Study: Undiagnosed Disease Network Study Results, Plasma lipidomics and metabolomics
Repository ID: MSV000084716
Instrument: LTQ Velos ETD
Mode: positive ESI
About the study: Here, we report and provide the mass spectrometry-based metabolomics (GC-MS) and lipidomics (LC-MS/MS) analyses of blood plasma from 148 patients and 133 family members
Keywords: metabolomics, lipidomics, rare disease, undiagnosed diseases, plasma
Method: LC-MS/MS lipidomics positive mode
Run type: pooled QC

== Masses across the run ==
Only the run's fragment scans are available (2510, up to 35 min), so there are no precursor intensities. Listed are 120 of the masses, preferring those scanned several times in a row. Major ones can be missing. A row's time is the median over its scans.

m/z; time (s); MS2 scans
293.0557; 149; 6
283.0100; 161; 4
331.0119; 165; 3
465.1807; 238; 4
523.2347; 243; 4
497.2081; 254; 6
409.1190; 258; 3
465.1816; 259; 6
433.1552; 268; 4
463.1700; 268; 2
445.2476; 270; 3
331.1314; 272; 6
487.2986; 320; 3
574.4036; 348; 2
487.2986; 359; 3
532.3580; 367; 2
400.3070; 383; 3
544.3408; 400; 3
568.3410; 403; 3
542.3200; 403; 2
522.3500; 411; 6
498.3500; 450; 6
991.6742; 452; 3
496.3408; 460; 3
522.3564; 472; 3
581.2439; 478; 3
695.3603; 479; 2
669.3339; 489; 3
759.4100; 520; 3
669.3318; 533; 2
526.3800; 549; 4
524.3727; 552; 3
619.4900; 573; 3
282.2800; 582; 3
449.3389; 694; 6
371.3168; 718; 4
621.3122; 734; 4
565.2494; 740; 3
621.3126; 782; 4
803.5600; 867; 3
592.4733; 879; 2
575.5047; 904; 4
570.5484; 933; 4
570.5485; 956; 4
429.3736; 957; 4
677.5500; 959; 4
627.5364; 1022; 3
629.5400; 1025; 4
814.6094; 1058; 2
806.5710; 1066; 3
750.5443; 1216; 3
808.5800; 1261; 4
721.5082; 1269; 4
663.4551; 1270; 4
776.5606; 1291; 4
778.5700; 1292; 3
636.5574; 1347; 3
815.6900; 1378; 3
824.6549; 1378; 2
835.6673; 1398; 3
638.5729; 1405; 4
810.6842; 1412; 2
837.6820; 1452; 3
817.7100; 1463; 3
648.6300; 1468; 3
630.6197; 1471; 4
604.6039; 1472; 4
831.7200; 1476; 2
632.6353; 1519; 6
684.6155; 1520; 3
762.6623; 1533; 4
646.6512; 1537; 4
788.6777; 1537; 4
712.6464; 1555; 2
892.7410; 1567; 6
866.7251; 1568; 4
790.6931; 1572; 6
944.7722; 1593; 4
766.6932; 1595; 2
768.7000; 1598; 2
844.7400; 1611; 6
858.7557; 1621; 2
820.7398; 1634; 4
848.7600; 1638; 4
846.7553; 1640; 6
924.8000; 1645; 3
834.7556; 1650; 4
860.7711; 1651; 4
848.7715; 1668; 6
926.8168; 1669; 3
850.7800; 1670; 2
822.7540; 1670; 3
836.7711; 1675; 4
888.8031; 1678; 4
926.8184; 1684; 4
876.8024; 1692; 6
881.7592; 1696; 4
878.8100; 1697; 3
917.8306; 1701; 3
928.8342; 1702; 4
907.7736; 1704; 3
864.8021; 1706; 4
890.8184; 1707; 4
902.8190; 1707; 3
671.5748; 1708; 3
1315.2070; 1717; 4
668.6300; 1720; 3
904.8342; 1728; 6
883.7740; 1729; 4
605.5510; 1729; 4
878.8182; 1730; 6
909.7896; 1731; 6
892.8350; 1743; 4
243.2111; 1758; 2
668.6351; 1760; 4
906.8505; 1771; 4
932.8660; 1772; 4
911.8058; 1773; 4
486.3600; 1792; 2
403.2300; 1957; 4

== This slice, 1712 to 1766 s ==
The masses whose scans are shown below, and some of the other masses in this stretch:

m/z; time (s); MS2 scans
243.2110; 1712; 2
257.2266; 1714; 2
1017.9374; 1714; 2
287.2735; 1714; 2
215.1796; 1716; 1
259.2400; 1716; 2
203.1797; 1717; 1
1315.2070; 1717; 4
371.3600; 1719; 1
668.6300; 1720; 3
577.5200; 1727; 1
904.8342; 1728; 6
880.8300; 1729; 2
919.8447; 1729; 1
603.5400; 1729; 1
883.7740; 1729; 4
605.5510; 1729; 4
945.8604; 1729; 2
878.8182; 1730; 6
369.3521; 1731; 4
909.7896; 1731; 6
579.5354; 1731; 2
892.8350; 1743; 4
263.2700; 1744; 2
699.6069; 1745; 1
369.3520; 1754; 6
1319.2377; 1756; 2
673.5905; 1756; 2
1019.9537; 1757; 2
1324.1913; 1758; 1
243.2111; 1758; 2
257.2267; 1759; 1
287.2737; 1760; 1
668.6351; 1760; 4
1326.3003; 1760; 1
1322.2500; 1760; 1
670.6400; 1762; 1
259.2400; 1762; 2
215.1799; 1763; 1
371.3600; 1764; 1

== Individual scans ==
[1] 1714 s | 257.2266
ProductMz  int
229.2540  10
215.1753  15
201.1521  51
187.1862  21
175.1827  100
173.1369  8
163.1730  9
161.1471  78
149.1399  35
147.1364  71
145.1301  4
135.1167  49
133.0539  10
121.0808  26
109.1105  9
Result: Ion formula C19H29+; adduct and structure open. This scan alone may not settle the call. Some main peaks are unassigned, so the spectrum may be mixed.

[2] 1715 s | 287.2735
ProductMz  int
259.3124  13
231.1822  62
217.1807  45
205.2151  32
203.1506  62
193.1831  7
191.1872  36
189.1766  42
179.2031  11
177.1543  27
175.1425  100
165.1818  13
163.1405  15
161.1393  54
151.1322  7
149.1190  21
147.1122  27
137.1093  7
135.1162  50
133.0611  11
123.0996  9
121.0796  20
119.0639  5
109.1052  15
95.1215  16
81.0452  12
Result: Ion formula C21H35+; adduct and structure open. This scan alone may not settle the call. Some main peaks are unassigned, so the spectrum may be mixed.

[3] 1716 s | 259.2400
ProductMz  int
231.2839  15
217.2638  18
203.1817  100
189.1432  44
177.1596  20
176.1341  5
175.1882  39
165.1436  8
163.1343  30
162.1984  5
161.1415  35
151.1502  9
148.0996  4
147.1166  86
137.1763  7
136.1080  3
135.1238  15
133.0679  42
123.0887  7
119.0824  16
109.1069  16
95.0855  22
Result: Fragments with one fitting formula: 119.0824 C4H11N2O2+, 95.0855 C7H11+. No formula scored well. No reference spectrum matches.

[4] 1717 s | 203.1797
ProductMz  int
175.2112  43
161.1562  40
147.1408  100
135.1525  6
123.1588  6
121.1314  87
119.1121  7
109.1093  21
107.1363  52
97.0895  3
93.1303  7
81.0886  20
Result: Best ion formula, uncertain: C15H23+. This scan alone may not settle the call. Some main peaks are unassigned, so the spectrum may be mixed.

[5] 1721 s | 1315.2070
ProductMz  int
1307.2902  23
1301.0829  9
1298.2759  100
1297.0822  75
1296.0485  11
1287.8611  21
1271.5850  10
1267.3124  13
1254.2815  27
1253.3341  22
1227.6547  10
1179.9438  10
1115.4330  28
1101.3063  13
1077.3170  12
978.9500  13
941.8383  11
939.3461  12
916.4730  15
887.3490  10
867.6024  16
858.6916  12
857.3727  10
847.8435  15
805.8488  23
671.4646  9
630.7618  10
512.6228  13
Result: Best ion formula, uncertain: C90H156NO4+. Another ion of the same compound would help confirm this.

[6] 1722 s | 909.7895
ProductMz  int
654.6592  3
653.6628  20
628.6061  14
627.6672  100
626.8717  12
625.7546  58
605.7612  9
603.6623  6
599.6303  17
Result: Ion formula C57H106NaO6+; adduct and structure open. This scan alone may not settle the call.

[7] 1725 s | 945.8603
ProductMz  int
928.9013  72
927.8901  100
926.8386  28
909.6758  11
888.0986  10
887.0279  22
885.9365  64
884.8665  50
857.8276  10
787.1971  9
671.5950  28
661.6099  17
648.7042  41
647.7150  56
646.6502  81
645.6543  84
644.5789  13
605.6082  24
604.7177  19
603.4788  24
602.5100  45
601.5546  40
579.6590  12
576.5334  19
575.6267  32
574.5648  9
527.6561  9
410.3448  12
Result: Best ion formula, uncertain: C59H113N2O6+. Another ion of the same compound would help confirm this.

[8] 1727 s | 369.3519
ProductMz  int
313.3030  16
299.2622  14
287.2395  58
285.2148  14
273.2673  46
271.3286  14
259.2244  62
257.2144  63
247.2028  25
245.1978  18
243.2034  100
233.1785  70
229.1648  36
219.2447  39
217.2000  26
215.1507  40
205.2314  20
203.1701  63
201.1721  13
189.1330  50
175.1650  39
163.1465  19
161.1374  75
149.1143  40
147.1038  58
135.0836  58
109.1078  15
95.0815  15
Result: Best ion formula, uncertain: C27H45+. This scan alone may not settle the call. Some main peaks are unassigned, so the spectrum may be mixed.

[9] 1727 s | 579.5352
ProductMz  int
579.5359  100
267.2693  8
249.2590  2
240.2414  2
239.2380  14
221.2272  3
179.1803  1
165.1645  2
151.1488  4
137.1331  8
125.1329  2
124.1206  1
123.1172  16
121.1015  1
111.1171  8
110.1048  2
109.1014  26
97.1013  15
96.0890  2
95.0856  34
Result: Best ion formula, uncertain: C37H71O4+.

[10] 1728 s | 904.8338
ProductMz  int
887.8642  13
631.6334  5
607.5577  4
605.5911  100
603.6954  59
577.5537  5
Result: Likely formula C57H106O6 ([M+NH4]+, ion C57H110NO6+). This scan alone may not settle the call. Confidence 0.93.

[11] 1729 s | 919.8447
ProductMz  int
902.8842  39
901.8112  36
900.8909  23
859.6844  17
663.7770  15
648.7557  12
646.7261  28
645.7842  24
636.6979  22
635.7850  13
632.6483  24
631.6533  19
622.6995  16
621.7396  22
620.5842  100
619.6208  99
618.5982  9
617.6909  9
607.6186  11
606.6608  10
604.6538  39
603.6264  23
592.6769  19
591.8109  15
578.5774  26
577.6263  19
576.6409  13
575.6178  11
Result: Best ion formula, uncertain: C57H111N2O6+. Another ion of the same compound would help confirm this.

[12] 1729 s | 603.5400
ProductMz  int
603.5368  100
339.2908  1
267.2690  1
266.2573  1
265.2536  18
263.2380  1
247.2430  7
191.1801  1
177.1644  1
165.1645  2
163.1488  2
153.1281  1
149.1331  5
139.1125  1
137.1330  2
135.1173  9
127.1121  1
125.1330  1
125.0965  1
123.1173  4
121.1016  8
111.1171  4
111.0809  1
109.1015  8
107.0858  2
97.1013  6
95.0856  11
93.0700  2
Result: Fragments with one fitting formula: 135.1173 C10H15+, 121.1016 C9H13+, 109.1015 C8H13+, 97.1013 C7H13+, 95.0856 C7H11+. No formula scored well. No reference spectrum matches.

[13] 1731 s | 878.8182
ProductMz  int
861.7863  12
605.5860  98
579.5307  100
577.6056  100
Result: Ion formula C55H108NO6+; adduct and structure open. This scan alone may not settle the call.

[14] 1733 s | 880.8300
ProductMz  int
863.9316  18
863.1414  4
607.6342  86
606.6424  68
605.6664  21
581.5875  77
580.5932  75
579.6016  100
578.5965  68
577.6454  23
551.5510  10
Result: Best ion formula, uncertain: C55H110NO6+. This scan alone may not settle the call.

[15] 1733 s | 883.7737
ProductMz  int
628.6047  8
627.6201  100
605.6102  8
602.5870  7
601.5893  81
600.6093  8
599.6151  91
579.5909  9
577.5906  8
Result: Ion formula C55H104NaO6+; adduct and structure open. This scan alone may not settle the call. Confidence 0.97.

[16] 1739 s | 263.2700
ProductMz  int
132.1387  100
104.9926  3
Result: Best ion formula, uncertain: C14H35N2O2+. Confidence 0.74.

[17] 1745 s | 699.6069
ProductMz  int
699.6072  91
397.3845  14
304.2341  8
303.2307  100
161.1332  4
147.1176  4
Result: [M+Na]+ of C47H80O2; probably SE 29:1/18:2, CCCCCC=CCC=CCCCCCCCC(=O)OC1CCC2(C)C(=CCC3C2CCC2(C)C(C(C)CCC(CC)C(C)C)CCC32)C1 or a near isomer. Confidence 0.79. Likely class: Steroids and steroid derivatives.

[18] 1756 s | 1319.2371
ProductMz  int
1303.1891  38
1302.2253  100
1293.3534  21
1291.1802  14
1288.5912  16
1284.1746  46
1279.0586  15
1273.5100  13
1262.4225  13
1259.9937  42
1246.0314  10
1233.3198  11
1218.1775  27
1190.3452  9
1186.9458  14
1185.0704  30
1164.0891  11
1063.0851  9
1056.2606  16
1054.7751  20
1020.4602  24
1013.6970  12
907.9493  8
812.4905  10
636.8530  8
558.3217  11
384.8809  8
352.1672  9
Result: Best ion formula, uncertain: C90H160NO4+. Another ion of the same compound would help confirm this.

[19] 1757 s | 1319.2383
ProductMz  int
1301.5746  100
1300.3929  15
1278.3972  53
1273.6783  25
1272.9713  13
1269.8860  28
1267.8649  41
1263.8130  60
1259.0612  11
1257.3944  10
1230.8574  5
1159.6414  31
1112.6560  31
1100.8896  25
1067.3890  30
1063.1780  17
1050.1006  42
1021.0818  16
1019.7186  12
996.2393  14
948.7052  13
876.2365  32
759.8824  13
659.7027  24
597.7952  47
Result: Best ion formula, uncertain: C90H160NO4+. Another ion of the same compound would help confirm this.

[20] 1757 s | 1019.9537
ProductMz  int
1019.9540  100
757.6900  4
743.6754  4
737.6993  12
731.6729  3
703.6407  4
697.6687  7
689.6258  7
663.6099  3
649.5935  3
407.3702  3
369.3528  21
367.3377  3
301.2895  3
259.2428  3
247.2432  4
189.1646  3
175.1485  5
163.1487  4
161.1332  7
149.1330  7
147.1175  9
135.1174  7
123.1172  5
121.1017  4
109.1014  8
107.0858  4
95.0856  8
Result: Likely formula C72H122O2 ([M+H]+, ion C72H123O2+). This scan alone may not settle the call. Confidence 0.71.
Possible structures for C72H122O2 [M+H]+ (probability):
  CC(C)CCCC(C)C1CCC2C3CC=C4CC(CCCCCCCCC=CCCCCCCCC(=O)OC5CCC6(C)C(=CCC7C6CCC6(C)C(C(C)CCCC(C)C)CCC76)C5)CCC4(C)C3CCC12C (0.25)
  none of these (0.75)

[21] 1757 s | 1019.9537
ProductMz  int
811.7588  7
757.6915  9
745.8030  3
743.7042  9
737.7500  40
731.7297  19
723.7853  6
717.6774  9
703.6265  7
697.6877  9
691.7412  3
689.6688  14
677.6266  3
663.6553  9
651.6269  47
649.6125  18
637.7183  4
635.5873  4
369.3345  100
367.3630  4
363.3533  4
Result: Best ion formula, uncertain: C72H123O2+. This scan alone may not settle the call. Some main peaks are unassigned, so the spectrum may be mixed.

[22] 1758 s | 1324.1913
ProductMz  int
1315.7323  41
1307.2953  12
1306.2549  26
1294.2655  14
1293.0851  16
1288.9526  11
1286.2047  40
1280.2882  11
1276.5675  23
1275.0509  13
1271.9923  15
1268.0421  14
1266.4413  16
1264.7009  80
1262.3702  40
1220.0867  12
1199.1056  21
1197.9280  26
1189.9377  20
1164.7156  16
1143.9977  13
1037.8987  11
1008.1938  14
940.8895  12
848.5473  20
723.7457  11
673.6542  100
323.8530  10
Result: Best ion formula, uncertain: C90H156NaO4+. Another ion of the same compound would help confirm this.

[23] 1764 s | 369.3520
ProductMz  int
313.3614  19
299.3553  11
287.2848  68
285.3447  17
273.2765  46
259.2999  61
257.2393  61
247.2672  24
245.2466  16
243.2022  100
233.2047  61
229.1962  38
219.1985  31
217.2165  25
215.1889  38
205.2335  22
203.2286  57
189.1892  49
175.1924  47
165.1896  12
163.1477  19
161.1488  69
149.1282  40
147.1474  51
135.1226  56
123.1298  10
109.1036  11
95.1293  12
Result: Best ion formula, uncertain: C27H45+. This scan alone may not settle the call. Some main peaks are unassigned, so the spectrum may be mixed.

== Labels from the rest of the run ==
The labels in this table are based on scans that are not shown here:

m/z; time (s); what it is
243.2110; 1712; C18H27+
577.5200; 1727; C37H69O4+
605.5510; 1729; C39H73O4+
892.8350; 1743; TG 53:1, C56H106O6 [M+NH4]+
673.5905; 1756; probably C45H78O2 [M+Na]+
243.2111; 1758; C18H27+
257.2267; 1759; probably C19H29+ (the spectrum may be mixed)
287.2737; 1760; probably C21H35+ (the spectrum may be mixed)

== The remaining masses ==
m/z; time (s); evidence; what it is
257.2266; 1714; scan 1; probably C19H29+ (the spectrum may be mixed)
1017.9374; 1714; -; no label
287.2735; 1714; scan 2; probably C21H35+ (the spectrum may be mixed)
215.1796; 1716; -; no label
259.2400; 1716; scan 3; no label
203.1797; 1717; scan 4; tentatively C15H23+ (the spectrum may be mixed)
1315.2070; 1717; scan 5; tentatively C90H156NO4+
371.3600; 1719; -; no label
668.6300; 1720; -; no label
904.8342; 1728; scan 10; probably C57H106O6 [M+NH4]+
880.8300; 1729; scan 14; tentatively C55H110NO6+
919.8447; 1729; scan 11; tentatively C57H111N2O6+
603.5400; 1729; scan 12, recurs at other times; no label (perhaps background, or a peak's tail)
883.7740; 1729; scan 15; probably C55H104NaO6+
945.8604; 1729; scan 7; tentatively C59H113N2O6+
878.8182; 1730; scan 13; probably C55H108NO6+
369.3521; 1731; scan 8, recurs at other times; tentatively C27H45+ (the spectrum may be mixed) (perhaps background, or a peak's tail)
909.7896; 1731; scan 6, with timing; probably [M+Na]+ of the molecule that gives 904.8342 (C57H106O6)
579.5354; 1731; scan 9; tentatively C37H71O4+
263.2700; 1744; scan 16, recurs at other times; tentatively C14H35N2O2+ (perhaps background, or a peak's tail)
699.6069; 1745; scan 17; likely SE 29:1/18:2 or an isomer, C47H80O2 [M+Na]+
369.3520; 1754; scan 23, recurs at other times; tentatively C27H45+ (the spectrum may be mixed) (perhaps background, or a peak's tail)
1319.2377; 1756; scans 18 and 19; tentatively C90H160NO4+
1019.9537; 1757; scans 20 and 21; probably C72H122O2 [M+H]+
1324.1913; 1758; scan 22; tentatively C90H156NaO4+
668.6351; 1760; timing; probably [M+NH4]+ of the molecule that gives 673.5905 (C45H78O2)
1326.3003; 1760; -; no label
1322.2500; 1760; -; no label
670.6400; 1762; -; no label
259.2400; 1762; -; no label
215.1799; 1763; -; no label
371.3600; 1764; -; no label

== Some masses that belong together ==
- At 1728 s, 2 masses probably come from one molecule, C57H106O6: 904.8342 [M+NH4]+ and 909.7896 [M+Na]+.
- At 1756 s, 2 masses probably come from one molecule, C45H78O2: 673.5905 [M+Na]+ and 668.6351 [M+NH4]+.